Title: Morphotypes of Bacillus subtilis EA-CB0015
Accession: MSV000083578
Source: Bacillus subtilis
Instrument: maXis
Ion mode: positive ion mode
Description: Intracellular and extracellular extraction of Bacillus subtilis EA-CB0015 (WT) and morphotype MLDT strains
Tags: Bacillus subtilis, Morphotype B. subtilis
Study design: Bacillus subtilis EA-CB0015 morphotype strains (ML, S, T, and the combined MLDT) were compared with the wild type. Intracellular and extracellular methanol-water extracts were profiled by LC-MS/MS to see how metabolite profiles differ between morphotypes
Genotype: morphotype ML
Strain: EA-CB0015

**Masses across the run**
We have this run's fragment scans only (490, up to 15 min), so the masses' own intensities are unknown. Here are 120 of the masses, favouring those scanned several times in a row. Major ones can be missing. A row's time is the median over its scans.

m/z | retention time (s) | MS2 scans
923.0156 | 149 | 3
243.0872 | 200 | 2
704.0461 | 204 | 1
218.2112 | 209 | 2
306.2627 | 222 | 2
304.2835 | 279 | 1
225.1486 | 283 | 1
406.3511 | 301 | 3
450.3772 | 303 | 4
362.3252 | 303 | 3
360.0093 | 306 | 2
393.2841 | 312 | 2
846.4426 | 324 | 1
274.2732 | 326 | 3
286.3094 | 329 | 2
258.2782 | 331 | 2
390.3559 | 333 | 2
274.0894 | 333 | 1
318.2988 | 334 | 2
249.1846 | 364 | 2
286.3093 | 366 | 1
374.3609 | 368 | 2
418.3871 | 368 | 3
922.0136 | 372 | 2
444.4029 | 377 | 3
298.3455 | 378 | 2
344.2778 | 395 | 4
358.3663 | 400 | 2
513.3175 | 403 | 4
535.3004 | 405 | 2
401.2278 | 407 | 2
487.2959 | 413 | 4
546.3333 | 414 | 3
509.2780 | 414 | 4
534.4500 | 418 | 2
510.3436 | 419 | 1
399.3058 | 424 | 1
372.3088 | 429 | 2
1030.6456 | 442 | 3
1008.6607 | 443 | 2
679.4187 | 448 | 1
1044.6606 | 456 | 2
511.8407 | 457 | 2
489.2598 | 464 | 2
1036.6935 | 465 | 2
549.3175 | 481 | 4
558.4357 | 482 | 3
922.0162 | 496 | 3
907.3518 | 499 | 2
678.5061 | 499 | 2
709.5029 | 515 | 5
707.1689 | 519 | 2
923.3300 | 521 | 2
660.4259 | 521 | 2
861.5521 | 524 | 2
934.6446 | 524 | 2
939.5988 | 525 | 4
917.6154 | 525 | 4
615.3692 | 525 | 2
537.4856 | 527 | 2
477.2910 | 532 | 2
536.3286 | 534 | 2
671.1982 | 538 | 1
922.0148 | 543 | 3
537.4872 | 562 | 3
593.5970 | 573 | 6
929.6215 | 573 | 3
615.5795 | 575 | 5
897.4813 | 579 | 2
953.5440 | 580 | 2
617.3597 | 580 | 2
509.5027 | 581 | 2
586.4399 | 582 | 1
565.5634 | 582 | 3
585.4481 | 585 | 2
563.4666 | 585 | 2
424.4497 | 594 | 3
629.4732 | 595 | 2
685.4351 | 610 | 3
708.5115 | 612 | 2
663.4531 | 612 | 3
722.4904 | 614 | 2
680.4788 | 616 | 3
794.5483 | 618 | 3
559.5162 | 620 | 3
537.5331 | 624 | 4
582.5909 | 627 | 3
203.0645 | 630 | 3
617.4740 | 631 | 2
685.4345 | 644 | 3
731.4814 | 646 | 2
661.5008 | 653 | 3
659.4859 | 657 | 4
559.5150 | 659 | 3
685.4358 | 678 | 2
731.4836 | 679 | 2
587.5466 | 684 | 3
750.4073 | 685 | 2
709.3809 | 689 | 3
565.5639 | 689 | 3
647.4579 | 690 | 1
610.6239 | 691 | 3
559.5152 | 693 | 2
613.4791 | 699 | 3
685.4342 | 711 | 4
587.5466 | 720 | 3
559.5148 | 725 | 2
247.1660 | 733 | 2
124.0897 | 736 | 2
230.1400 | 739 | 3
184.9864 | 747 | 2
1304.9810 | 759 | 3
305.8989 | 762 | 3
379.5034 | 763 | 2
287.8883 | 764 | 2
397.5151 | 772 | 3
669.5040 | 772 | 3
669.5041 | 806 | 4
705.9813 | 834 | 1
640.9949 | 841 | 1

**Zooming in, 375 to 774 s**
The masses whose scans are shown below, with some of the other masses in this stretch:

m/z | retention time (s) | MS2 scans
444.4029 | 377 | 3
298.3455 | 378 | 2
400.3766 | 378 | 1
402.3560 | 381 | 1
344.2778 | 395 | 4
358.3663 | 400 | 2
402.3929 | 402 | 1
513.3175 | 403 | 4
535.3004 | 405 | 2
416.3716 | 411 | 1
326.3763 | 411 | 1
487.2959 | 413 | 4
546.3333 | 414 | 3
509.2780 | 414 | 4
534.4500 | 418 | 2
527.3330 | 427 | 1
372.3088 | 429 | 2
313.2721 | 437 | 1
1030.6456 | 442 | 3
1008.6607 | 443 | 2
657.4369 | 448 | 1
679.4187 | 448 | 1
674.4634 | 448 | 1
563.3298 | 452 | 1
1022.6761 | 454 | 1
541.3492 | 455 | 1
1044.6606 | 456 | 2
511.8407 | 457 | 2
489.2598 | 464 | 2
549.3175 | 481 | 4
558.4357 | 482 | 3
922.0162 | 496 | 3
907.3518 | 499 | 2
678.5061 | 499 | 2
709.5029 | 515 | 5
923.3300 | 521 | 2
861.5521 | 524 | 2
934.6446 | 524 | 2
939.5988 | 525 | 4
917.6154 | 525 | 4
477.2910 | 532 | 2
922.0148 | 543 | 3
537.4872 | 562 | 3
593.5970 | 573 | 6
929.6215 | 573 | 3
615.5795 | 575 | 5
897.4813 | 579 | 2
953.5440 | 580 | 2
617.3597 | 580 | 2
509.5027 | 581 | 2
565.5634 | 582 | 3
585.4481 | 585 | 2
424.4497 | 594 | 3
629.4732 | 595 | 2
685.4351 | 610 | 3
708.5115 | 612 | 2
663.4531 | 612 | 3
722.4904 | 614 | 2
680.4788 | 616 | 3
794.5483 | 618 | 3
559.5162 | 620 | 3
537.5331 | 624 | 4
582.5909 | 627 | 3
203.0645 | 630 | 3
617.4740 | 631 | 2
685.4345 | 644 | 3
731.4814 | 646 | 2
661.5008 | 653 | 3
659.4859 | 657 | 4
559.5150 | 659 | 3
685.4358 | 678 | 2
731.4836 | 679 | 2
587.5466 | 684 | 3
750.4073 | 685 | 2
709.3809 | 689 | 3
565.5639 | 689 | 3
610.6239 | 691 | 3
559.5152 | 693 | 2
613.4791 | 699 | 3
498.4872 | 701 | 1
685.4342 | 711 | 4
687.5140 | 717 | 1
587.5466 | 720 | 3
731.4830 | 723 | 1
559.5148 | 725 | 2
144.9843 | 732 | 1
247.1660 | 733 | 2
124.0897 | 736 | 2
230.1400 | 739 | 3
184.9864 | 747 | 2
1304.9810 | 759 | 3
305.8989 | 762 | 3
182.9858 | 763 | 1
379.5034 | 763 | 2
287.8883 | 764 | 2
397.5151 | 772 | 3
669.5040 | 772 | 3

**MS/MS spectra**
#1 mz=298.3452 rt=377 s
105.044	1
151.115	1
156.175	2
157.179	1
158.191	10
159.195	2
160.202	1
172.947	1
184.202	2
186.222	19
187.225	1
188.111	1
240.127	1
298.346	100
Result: Ion formula probably C20H44N+. A better scan would help confirm this.
Peak formulas, by exact mass:
156.175 = C10H22N+
158.191 = C10H24N+
186.222 = C12H28N+
298.346 = C20H44N+ (precursor)

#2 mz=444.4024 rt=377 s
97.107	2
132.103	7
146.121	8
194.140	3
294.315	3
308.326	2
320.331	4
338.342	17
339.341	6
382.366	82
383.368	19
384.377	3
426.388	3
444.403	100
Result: [M+H]+ of C26H53NO4; a weak lead is CCCCCCCCC=CCCCCCCCCN(CCOCCO)CCOCCO or something close to it. Class: Organonitrogen compounds.
Peak formulas, by exact mass:
132.103 = C6H14NO2+
338.342 = C22H44NO+
382.366 = C24H48NO2+ loss of C2H6O2
444.403 = C26H54NO4+ (precursor)

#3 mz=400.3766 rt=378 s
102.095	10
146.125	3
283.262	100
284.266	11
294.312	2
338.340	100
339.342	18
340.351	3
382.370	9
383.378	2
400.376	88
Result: Ion formula probably C24H50NO3+.
Peak formulas, by exact mass:
283.262 = C18H35O2+
338.340 = C22H44NO+ loss of C2H6O2
382.370 = C24H48NO2+ loss of H2O
400.376 = C24H50NO3+ (precursor)
Candidates for C24H49NO3 [M+H]+, with the chance of each:
CCCCCCCCC=CCCCCCCCCN(CCO)CCOCCO 0.42
other 0.58

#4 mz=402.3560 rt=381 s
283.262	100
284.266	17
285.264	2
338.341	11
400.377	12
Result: [M]+ of C23H48NO4; a weak lead is 2-hexadecanoyloxyethyl-bis(2-hydroxyethyl)-methylazanium, CCCCCCCCCCCCCCCC(=O)OCC[N+](C)(CCO)CCO or something close to it. A better scan would help confirm this.
Peak formulas, by exact mass:
283.262 = C18H35O2+
338.341 = C22H44NO+ loss of CH2O2 + H2O

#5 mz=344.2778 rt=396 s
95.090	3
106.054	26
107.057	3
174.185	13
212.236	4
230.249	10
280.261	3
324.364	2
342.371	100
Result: Ion formula probably C19H38NO4+. Some main peaks are unassigned, so the spectrum may be mixed.

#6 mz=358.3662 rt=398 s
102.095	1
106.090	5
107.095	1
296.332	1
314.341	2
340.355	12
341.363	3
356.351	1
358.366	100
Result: Composition C22H48NO2+; not identified further. A better scan would help confirm this.

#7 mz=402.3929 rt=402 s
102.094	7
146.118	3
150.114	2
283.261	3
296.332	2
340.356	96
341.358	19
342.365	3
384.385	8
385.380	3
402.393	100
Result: [M+H]+ of C24H51NO3; a weak lead is 2-[2-(2-hydroxyethoxy)ethyl-octadecylamino]ethanol, CCCCCCCCCCCCCCCCCCN(CCO)CCOCCO or something close to it. Class: Organonitrogen compounds.
Peak formulas, by exact mass:
340.356 = C22H46NO+ loss of C2H6O2
384.385 = C24H50NO2+ loss of H2O
402.393 = C24H52NO3+ (precursor)

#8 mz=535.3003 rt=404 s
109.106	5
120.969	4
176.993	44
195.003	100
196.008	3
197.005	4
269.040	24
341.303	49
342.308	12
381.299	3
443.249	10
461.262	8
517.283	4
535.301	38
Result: Likely the lipid LPG 18:0 (C24H49O9P, [M+Na]+).
Peak formulas, by exact mass:
120.969 = C2H2O4P+
176.993 = C3H7NaO5P+
195.003 = C3H9NaO6P+
341.303 = C21H41O3+
461.262 = C21H43NaO7P+ loss of C3H6O2
535.301 = C24H49NaO9P+ (precursor)

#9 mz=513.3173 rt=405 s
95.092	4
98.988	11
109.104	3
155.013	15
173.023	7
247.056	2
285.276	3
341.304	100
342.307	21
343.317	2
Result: Comes out with scan 8, and the two masses fit one molecule, C24H49O9P, as [M+Na]+ there and [M+H]+ here. Likely the lipid LPG 18:0 (C24H49O9P, [M+H]+).
Peak formulas, by exact mass:
341.304 = C21H41O3+

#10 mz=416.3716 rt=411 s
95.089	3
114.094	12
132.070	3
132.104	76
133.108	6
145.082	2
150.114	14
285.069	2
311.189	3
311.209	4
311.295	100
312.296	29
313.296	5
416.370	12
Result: Composition C24H50NO4+; not identified further. A better scan would help confirm this.

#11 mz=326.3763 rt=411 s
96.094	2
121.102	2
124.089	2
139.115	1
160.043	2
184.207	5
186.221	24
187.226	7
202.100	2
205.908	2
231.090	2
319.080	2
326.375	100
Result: Ranked ion formulas (unconfirmed): C22H48N+, score 0.54. Under C22H48N+: fragments: 186.221 C12H28N+, 184.207 C12H26N+. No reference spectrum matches.

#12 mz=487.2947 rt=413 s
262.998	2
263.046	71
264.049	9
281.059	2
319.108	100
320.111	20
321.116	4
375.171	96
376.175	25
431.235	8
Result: Tentatively CC(C)(C)c1cc2c(c(C(C)(C)C)c1)OP(=O)(O)Oc1c(cc(C(C)(C)C)cc1C(C)(C)C)C2 (C29H43O4P, [M+H]+). Class: Organic phosphoric acids and derivatives.
Peak formulas, by exact mass:
263.046 = C13H12O4P+
319.108 = C17H20O4P+
375.171 = C21H28O4P+
431.235 = C25H36O4P+ loss of C4H8
Candidates for C29H43O4P [M+H]+, with the chance of each:
CC(C)(C)c1cc2c(c(C(C)(C)C)c1)OP(=O)(O)Oc1c(cc(C(C)(C)C)cc1C(C)(C)C)C2 0.53
CC(C)(C)c1ccc2c(C(C)(C)C)c1Cc1c(C(C)(C)C)ccc(c1C(C)(C)C)OP(=O)(O)O2 0.04
COP1(=O)Oc2c(cc(C(C)(C)C)cc2C(C)(C)C)-c2cc(C(C)(C)C)cc(C(C)(C)C)c2O1 0.04
CC(C)(C)c1cc2c(c(C(C)(C)C)c1)Cc1c(cc(C(C)(C)C)cc1C(C)(C)C)OP(=O)(O)O2 0.04
other 0.35

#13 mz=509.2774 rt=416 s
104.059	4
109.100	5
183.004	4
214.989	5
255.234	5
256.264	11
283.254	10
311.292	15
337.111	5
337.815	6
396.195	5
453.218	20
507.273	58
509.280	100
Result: Comes out with scan 12, and the two masses fit one molecule, C29H43O4P, as [M+H]+ there and [M+Na]+ here. So this ion is probably C29H43NaO4P+.

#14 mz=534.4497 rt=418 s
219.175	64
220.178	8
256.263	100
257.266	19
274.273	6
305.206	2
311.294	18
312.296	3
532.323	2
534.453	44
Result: Ion formula probably C33H60NO4+.
Peak formulas, by exact mass:
219.175 = C15H23O+
256.263 = C16H34NO+
274.273 = C16H36NO2+
311.294 = C20H39O2+
534.453 = C33H60NO4+ (precursor)
Candidates for C33H59NO4 [M+H]+, with the chance of each:
CCCCCCCCCCCCN(CCO)CCOC(=O)CCc1cc(C(C)(C)C)c(O)c(C(C)(C)C)c1 (in silico) 0.13
other 0.87

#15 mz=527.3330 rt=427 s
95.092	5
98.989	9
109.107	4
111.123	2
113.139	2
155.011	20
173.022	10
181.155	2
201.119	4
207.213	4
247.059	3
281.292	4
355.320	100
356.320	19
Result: Likely the lipid LPG 19:0 (C25H51O9P, [M+H]+).
Peak formulas, by exact mass:
155.011 = C3H8O5P+
173.022 = C3H10O6P+
355.320 = C22H43O3+

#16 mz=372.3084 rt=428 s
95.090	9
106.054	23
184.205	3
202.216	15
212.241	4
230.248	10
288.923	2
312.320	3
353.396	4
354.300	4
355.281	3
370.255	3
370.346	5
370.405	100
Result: Ion formula probably C21H42NO4+. Some main peaks are unassigned, so the spectrum may be mixed.

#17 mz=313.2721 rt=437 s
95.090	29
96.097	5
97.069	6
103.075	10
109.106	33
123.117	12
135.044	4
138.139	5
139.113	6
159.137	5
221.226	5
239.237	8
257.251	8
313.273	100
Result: Composition C19H37O3+; not identified further. A better scan would help confirm this.

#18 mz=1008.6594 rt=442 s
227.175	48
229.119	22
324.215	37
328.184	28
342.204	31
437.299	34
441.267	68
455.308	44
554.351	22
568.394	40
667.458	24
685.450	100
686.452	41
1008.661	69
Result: [M+H]+ of C51H89N7O13: Surfactin A, CC(C)CCCCCCCC1CC(=O)NC(CCC(=O)O)C(=O)NC(CC(C)C)C(=O)NC(CC(C)C)C(=O)NC(C(C)C)C(=O)NC(CC(=O)O)C(=O)NC(CC(C)C)C(=O)NC(CC(C)C)C(=O)O1, or an isomer much like it. Class: Peptidomimetics.
Candidates for C51H89N7O13 [M+H]+, with the chance of each:
Surfactin A, CC(C)CCCCCCCC1CC(=O)NC(CCC(=O)O)C(=O)NC(CC(C)C)C(=O)NC(CC(C)C)C(=O)NC(C(C)C)C(=O)NC(CC(=O)O)C(=O)NC(CC(C)C)C(=O)NC(CC(C)C)C(=O)O1 0.14
CCC(C)CCCCCCC1CC(=O)NC(CCC(=O)O)C(=O)NC(CC(C)C)C(=O)NC(CC(C)C)C(=O)NC(C(C)C)C(=O)NC(CC(=O)O)C(=O)NC(CC(C)C)C(=O)NC(CC(C)C)C(=O)O1 0.07
CCC(C)C1NC(=O)C(CC(C)C)NC(=O)C(CC(=O)O)NC(=O)C(C(C)C)NC(=O)C(CC(C)C)NC(=O)C(CC(C)C)NC(=O)C(CCC(=O)O)NC(=O)CC(CCCCCCCC(C)C)OC1=O 0.05
other 0.74

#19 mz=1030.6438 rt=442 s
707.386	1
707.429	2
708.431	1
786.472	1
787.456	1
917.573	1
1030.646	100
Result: Elutes with scan 18, and together they fit one molecule, C51H89N7O13, as [M+H]+ there and [M+Na]+ here. The ion is then C51H89N7NaO13+.
Candidates for C51H89N7O13 [M+Na]+, with the chance of each:
CCC(C)C1NC(=O)C(CC(C)C)NC(=O)C(CC(=O)O)NC(=O)C(C(C)C)NC(=O)C(CC(C)C)NC(=O)C(CC(C)C)NC(=O)C(CCC(=O)O)NC(=O)CC(CCCCCCCC(C)C)OC1=O 0.11
Surfactin A, CC(C)CCCCCCCC1CC(=O)NC(CCC(=O)O)C(=O)NC(CC(C)C)C(=O)NC(CC(C)C)C(=O)NC(C(C)C)C(=O)NC(CC(=O)O)C(=O)NC(CC(C)C)C(=O)NC(CC(C)C)C(=O)O1 0.09
CCC(C)CCCCCCC1CC(=O)NC(CCC(=O)O)C(=O)NC(CC(C)C)C(=O)NC(CC(C)C)C(=O)NC(C(C)C)C(=O)NC(CC(=O)O)C(=O)NC(CC(C)C)C(=O)NC(CC(C)C)C(=O)O1 0.06
CCC(C)CCCCCCC1CC(=O)NC(CCC(=O)O)C(=O)NC(CC(C)C)C(=O)NC(CC(C)C)C(=O)NC(C(C)C)C(=O)NC(CC(=O)O)C(=O)NC(CC(C)C)C(=O)NC(C(C)CC)C(=O)O1 0.05
other 0.69

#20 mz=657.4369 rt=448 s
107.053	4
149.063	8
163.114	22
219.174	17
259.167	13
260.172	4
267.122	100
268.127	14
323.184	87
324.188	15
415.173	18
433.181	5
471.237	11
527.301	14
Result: Tentatively CC(C)(C)c1cc(CCC(=O)OCC(CO)(CO)COC(=O)CCc2cc(C(C)(C)C)c(O)c(C(C)(C)C)c2)cc(C(C)(C)C)c1O (C39H60O8, [M+H]+). Class: Benzene and substituted derivatives.
Peak formulas, by exact mass:
163.114 = C11H15O+
219.174 = C15H23O+
267.122 = C14H19O5+
323.184 = C18H27O5+
415.173 = C23H27O7+
471.237 = C27H35O7+
527.301 = C31H43O7+
Candidates for C39H60O8 [M+H]+, with the chance of each:
CC(C)(C)c1cc(CCC(=O)OCC(CO)(CO)COC(=O)CCc2cc(C(C)(C)C)c(O)c(C(C)(C)C)c2)cc(C(C)(C)C)c1O 0.65
CC(C)(C)c1cc(CCC(=O)OCC(C)(COC(=O)CCc2cc(C(C)(C)C)c(O)c(C(C)(C)C)c2)C(O)O)cc(C(C)(C)C)c1O 0.07
other 0.28

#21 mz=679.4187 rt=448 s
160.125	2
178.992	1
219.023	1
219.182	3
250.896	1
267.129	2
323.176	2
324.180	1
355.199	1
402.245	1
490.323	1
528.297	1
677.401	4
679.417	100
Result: Comes out with scan 20, and the two masses fit one molecule, C39H60O8, as [M+H]+ there and [M+Na]+ here. That would make the ion C39H60NaO8+.

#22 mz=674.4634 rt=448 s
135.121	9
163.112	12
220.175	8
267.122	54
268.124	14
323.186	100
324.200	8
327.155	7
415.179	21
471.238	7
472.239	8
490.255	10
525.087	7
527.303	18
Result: Comes out with scan 20, and together they fit one molecule, C39H60O8, as [M+H]+ there and [M+NH4]+ here. Likely CC(C)(C)c1cc(CCC(=O)OCC(CO)(CO)COC(=O)CCc2cc(C(C)(C)C)c(O)c(C(C)(C)C)c2)cc(C(C)(C)C)c1O (C39H60O8, [M+NH4]+). Class: Benzene and substituted derivatives. A better scan would help confirm this.
Peak formulas, by exact mass:
163.112 = C11H15O+
267.122 = C14H19O5+
323.186 = C18H27O5+
324.200 = C14H30NO7+
Candidates for C39H60O8 [M+NH4]+, with the chance of each:
CC(C)(C)c1cc(CCC(=O)OCC(CO)(CO)COC(=O)CCc2cc(C(C)(C)C)c(O)c(C(C)(C)C)c2)cc(C(C)(C)C)c1O 0.72
other 0.28

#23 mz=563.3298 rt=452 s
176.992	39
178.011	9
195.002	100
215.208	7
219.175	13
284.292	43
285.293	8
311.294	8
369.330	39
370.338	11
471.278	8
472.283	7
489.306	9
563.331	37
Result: Likely formula C26H53O9P ([M+Na]+, ion C26H53NaO9P+). Class: Glycerophospholipids.
Peak formulas, by exact mass:
176.992 = C3H7NaO5P+
195.002 = C3H9NaO6P+
219.175 = C15H23O+
311.294 = C20H39O2+
563.331 = C26H53NaO9P+ (precursor)

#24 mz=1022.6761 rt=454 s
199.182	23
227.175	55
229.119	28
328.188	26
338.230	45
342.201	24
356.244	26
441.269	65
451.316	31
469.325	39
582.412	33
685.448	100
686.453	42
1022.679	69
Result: [M+H]+ of C52H91N7O13; a weak lead is CC(C)CCCCCCCCCC1CC(=O)NC(CC(=O)O)C(=O)NC(CC(C)C)C(=O)NC(CC(C)C)C(=O)NC(C(C)C)C(=O)NC(C(C)C)C(=O)NC(CCC(=O)O)C(=O)NC(CC(C)C)C(=O)O1 or something close to it. Class: Peptidomimetics.
Peak formulas, by exact mass:
199.182 = C11H23N2O+
227.175 = C12H23N2O2+
1022.679 = C52H92N7O13+ (precursor)

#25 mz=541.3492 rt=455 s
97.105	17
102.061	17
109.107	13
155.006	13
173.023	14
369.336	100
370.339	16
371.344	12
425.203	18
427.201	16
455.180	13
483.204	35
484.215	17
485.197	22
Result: Elutes with scan 23, and the two masses fit one molecule, C26H53O9P, as [M+Na]+ there and [M+H]+ here. Tentatively the lipid LPG 20:0 (C26H53O9P, [M+H]+). Some main peaks are unassigned, so the spectrum may be mixed.

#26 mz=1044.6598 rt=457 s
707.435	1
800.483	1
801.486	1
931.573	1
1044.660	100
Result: Elutes with scan 24, and together they fit one molecule, C52H91N7O13, as [M+H]+ there and [M+Na]+ here. Without that clue: [M+Na]+ of C52H91N7O13; probably Surfactin B, CC(C)CCCCCCCCC1CC(=O)NC(CCC(=O)O)C(=O)NC(CC(C)C)C(=O)NC(CC(C)C)C(=O)NC(C(C)C)C(=O)NC(CC(=O)O)C(=O)NC(CC(C)C)C(=O)NC(CC(C)C)C(=O)O1 or a near isomer. Class: Peptidomimetics. A better scan would help confirm this.
Candidates for C52H91N7O13 [M+Na]+, with the chance of each:
Surfactin B, CC(C)CCCCCCCCC1CC(=O)NC(CCC(=O)O)C(=O)NC(CC(C)C)C(=O)NC(CC(C)C)C(=O)NC(C(C)C)C(=O)NC(CC(=O)O)C(=O)NC(CC(C)C)C(=O)NC(CC(C)C)C(=O)O1 0.27
Surfactin, CCCCCCCCCCCC1CC(=O)NC(CCC(=O)O)C(=O)NC(CC(C)C)C(=O)NC(CC(C)C)C(=O)NC(C(C)C)C(=O)NC(CC(=O)O)C(=O)NC(CC(C)C)C(=O)NC(CC(C)C)C(=O)O1 0.11
CCC(C)C1NC(=O)C(CC(C)C)NC(=O)C(CC(=O)O)NC(=O)C(C(C)C)NC(=O)C(CC(C)C)NC(=O)C(CC(C)C)NC(=O)C(CCC(=O)O)NC(=O)CC(CCCCCCCCC(C)C)OC1=O 0.09
CCC(C)CCCCCCCC1CC(=O)NC(CCC(=O)O)C(=O)NC(CC(C)C)C(=O)NC(CC(C)C)C(=O)NC(C(C)C)C(=O)NC(CC(=O)O)C(=O)NC(CC(C)C)C(=O)NC(CC(C)C)C(=O)O1 0.05
other 0.48

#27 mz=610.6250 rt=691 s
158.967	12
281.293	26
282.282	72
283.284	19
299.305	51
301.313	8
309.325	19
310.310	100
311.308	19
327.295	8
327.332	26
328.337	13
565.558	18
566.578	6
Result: Ranked ion formulas (unconfirmed): C38H80N3O2+, score 0.11. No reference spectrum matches.

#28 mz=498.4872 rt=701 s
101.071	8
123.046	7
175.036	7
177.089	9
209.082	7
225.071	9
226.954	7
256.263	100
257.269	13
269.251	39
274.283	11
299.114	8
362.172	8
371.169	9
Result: Ion formula probably C31H64NO3+.
Peak formulas, by exact mass:
256.263 = C16H34NO+

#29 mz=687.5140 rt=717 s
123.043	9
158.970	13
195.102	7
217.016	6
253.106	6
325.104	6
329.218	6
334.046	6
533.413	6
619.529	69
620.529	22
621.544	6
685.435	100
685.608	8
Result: Likely inorganic or metal-containing ion. A better scan would help confirm this.

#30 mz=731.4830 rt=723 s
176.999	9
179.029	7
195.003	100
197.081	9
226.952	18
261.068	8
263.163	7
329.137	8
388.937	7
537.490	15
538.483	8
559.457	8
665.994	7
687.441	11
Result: Ion formula probably C37H73NaO10P+.
Peak formulas, by exact mass:
195.003 = C3H9NaO6P+
197.081 = C10H13O4+
559.457 = C32H63O7+

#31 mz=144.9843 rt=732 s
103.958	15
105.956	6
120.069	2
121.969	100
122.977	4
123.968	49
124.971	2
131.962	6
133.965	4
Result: Likely inorganic or metal-containing ion.

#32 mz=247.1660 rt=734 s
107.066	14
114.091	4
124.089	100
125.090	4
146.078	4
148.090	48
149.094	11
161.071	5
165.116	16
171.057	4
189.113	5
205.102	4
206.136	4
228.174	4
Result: Ion formula probably C12H19N6+. A better scan would help confirm this. Some main peaks are unassigned, so the spectrum may be mixed.

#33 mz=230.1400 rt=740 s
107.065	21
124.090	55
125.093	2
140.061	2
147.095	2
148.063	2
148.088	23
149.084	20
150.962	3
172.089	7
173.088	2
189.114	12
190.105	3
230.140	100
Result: Composition C12H16N5+; not identified further. A better scan would help confirm this.

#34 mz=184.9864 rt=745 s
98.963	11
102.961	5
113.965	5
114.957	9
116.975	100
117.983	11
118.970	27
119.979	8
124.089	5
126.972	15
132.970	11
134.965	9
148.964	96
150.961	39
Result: Likely inorganic or metal-containing ion.

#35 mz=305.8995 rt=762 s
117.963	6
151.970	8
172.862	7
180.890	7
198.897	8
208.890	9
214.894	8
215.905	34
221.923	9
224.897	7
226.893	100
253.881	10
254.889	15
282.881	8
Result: Likely inorganic or metal-containing ion. A better scan would help confirm this.

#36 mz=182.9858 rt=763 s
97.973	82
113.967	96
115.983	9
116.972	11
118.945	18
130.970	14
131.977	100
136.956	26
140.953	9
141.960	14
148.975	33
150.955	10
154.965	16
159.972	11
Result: Likely inorganic or metal-containing ion.

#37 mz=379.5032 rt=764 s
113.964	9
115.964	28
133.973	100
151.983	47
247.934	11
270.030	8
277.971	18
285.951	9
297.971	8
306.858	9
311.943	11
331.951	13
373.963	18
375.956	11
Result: Likely inorganic or metal-containing ion. A better scan would help confirm this.

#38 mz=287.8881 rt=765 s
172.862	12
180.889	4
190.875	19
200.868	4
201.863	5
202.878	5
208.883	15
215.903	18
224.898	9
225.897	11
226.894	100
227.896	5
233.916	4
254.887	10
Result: Likely inorganic or metal-containing ion.

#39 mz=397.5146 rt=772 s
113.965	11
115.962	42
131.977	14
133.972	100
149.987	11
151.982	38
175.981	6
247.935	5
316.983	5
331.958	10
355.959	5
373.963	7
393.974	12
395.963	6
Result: Likely inorganic or metal-containing ion.

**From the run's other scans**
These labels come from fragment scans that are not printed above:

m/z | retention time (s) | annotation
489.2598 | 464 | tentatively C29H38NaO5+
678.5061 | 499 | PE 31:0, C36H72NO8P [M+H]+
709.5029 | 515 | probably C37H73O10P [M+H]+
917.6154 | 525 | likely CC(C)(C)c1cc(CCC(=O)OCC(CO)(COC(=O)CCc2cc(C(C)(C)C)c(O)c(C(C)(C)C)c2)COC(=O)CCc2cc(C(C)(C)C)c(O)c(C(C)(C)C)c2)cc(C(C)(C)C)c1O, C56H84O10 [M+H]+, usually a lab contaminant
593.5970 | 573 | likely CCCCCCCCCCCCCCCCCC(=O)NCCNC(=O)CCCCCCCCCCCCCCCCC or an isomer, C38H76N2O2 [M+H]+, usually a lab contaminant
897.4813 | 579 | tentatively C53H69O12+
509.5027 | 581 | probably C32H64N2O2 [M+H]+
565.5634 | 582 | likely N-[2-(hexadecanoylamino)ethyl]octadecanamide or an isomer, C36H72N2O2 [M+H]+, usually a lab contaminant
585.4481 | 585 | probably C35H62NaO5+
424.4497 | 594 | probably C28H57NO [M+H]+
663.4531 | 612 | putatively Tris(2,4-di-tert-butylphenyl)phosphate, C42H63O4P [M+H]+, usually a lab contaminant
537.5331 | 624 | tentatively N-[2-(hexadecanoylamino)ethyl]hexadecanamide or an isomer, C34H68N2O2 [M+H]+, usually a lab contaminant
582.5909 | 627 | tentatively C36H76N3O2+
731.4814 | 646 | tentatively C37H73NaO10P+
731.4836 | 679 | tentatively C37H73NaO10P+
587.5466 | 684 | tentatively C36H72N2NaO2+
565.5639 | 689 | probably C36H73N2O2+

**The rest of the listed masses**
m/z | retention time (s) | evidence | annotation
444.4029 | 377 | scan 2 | tentatively CCCCCCCCC=CCCCCCCCCN(CCOCCO)CCOCCO or an isomer, C26H53NO4 [M+H]+, usually a lab contaminant
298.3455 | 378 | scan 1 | tentatively C20H44N+
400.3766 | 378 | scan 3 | tentatively C24H50NO3+
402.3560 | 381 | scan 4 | tentatively 2-hexadecanoyloxyethyl-bis(2-hydroxyethyl)-methylazanium or an isomer, C23H48NO4 [M]+, usually a lab contaminant
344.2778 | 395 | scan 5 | tentatively C19H38NO4+ (the spectrum may be mixed)
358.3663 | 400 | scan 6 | probably C22H48NO2+
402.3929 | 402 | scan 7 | tentatively 2-[2-(2-hydroxyethoxy)ethyl-octadecylamino]ethanol or an isomer, C24H51NO3 [M+H]+, usually a lab contaminant
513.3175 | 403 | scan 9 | likely LPG 18:0, C24H49O9P [M+H]+
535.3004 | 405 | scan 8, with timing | probably [M+Na]+ of the molecule that gives 513.3175 (likely LPG 18:0)
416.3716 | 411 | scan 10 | probably C24H50NO4+
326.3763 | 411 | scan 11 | unassigned
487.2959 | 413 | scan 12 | tentatively CC(C)(C)c1cc2c(c(C(C)(C)C)c1)OP(=O)(O)Oc1c(cc(C(C)(C)C)cc1C(C)(C)C)C2, C29H43O4P [M+H]+, usually a lab contaminant
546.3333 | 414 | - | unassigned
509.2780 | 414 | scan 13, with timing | probably [M+Na]+ of the molecule that gives 487.2959 (C29H43O4P), usually a lab contaminant
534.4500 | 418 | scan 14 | tentatively C33H60NO4+
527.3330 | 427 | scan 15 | likely LPG 19:0, C25H51O9P [M+H]+
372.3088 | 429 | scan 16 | tentatively C21H42NO4+ (the spectrum may be mixed)
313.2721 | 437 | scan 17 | probably C19H37O3+
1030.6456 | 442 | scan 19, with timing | probably [M+Na]+ of the molecule that gives 1008.6607 (Surfactin A or an isomer)
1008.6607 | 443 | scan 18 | Surfactin A or an isomer, C51H89N7O13 [M+H]+
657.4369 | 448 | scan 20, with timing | probably [M+H]+ of the molecule that gives 674.4634 (C39H60O8), usually a lab contaminant
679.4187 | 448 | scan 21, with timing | probably [M+Na]+ of the molecule that gives 674.4634 (C39H60O8), usually a lab contaminant
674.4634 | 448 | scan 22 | likely CC(C)(C)c1cc(CCC(=O)OCC(CO)(CO)COC(=O)CCc2cc(C(C)(C)C)c(O)c(C(C)(C)C)c2)cc(C(C)(C)C)c1O, C39H60O8 [M+NH4]+, usually a lab contaminant
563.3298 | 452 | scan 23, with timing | probably [M+Na]+ of the molecule that gives 541.3492 (tentatively LPG 20:0)
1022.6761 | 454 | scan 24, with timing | tentatively CC(C)CCCCCCCCCC1CC(=O)NC(CC(=O)O)C(=O)NC(CC(C)C)C(=O)NC(CC(C)C)C(=O)NC(C(C)C)C(=O)NC(C(C)C)C(=O)NC(CCC(=O)O)C(=O)NC(CC(C)C)C(=O)O1 or an isomer, C52H91N7O13 [M+H]+, though it may just be [M+H]+ of the molecule that gives 1044.6606 (likely Surfactin B or an isomer)
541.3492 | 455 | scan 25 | tentatively LPG 20:0, C26H53O9P [M+H]+ (the spectrum may be mixed)
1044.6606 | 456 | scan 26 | likely Surfactin B or an isomer, C52H91N7O13 [M+Na]+
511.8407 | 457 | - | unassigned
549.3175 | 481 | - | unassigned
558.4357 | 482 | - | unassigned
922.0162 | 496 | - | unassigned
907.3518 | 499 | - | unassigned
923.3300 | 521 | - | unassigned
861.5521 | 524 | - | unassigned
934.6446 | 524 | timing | probably [M+NH4]+ of the molecule that gives 917.6154 (C56H84O10), usually a lab contaminant
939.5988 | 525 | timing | probably [M+Na]+ of the molecule that gives 917.6154 (C56H84O10), usually a lab contaminant
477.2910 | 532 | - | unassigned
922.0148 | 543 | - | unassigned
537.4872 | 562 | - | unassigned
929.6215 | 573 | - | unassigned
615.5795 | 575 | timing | probably [M+Na]+ of the molecule that gives 593.5970 (C38H76N2O2), usually a lab contaminant
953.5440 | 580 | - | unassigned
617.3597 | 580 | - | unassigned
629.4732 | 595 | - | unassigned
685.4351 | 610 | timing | probably [M+Na]+ of the molecule that gives 663.4531 (putatively Tris(2,4-di-tert-butylphenyl)phosphate), usually a lab contaminant
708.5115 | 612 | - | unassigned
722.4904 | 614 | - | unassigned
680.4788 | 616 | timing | probably [M+NH4]+ of the molecule that gives 663.4531 (putatively Tris(2,4-di-tert-butylphenyl)phosphate), usually a lab contaminant
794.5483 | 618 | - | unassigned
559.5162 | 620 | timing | probably [M+Na]+ of the molecule that gives 537.5331 (tentatively N-[2-(hexadecanoylamino)ethyl]hexadecanamide or an isomer), usually a lab contaminant
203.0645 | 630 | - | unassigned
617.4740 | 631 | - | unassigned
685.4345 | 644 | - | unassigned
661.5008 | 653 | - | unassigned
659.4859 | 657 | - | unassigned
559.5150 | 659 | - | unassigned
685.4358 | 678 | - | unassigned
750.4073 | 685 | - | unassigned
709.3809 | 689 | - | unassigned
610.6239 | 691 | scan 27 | unassigned
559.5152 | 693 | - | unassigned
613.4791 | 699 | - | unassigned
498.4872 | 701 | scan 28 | tentatively C31H64NO3+
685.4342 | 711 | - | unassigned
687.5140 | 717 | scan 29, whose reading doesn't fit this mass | unassigned
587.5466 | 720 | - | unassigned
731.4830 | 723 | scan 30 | tentatively C37H73NaO10P+
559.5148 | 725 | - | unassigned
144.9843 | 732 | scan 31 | probably an inorganic or metal-containing ion
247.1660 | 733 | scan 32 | tentatively C12H19N6+ (the spectrum may be mixed)
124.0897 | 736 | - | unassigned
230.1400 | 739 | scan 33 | probably C12H16N5+
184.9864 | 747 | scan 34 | probably an inorganic or metal-containing ion
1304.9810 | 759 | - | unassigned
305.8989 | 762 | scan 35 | probably an inorganic or metal-containing ion
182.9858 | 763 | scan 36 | probably an inorganic or metal-containing ion
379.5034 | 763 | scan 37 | probably an inorganic or metal-containing ion
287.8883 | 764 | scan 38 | probably an inorganic or metal-containing ion
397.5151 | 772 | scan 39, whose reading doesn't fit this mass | unassigned
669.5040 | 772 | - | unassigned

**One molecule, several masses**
- At 403 s, 2 masses probably come from one molecule, likely LPG 18:0 (C24H49O9P): 513.3175 [M+H]+ and 535.3004 [M+Na]+.
- At 413 s, 2 masses probably come from one molecule, tentatively CC(C)(C)c1cc2c(c(C(C)(C)C)c1)OP(=O)(O)Oc1c(cc(C(C)(C)C)cc1C(C)(C)C)C2 (C29H43O4P), usually a lab contaminant: 487.2959 [M+H]+ and 509.2780 [M+Na]+.
- At 443 s, 2 masses probably come from one molecule, Surfactin A or an isomer (C51H89N7O13): 1008.6607 [M+H]+ and 1030.6456 [M+Na]+.
- At 448 s, 3 masses probably come from one molecule, likely CC(C)(C)c1cc(CCC(=O)OCC(CO)(CO)COC(=O)CCc2cc(C(C)(C)C)c(O)c(C(C)(C)C)c2)cc(C(C)(C)C)c1O (C39H60O8), usually a lab contaminant: 674.4634 [M+NH4]+, 657.4369 [M+H]+ and 679.4187 [M+Na]+.
- At 455 s, 2 masses probably come from one molecule, tentatively LPG 20:0 (C26H53O9P): 541.3492 [M+H]+ and 563.3298 [M+Na]+.
- At 525 s, 3 masses probably come from one molecule, likely CC(C)(C)c1cc(CCC(=O)OCC(CO)(COC(=O)CCc2cc(C(C)(C)C)c(O)c(C(C)(C)C)c2)COC(=O)CCc2cc(C(C)(C)C)c(O)c(C(C)(C)C)c2)cc(C(C)(C)C)c1O (C56H84O10), usually a lab contaminant: 917.6154 [M+H]+, 939.5988 [M+Na]+ and 934.6446 [M+NH4]+.
- At 573 s, 2 masses probably come from one molecule, likely CCCCCCCCCCCCCCCCCC(=O)NCCNC(=O)CCCCCCCCCCCCCCCCC or an isomer (C38H76N2O2), usually a lab contaminant: 593.5970 [M+H]+ and 615.5795 [M+Na]+.
- At 612 s, 3 masses probably come from one molecule, putatively Tris(2,4-di-tert-butylphenyl)phosphate (C42H63O4P), usually a lab contaminant: 663.4531 [M+H]+, 685.4351 [M+Na]+ and 680.4788 [M+NH4]+.
- At 624 s, 2 masses probably come from one molecule, tentatively N-[2-(hexadecanoylamino)ethyl]hexadecanamide or an isomer (C34H68N2O2), usually a lab contaminant: 537.5331 [M+H]+ and 559.5162 [M+Na]+.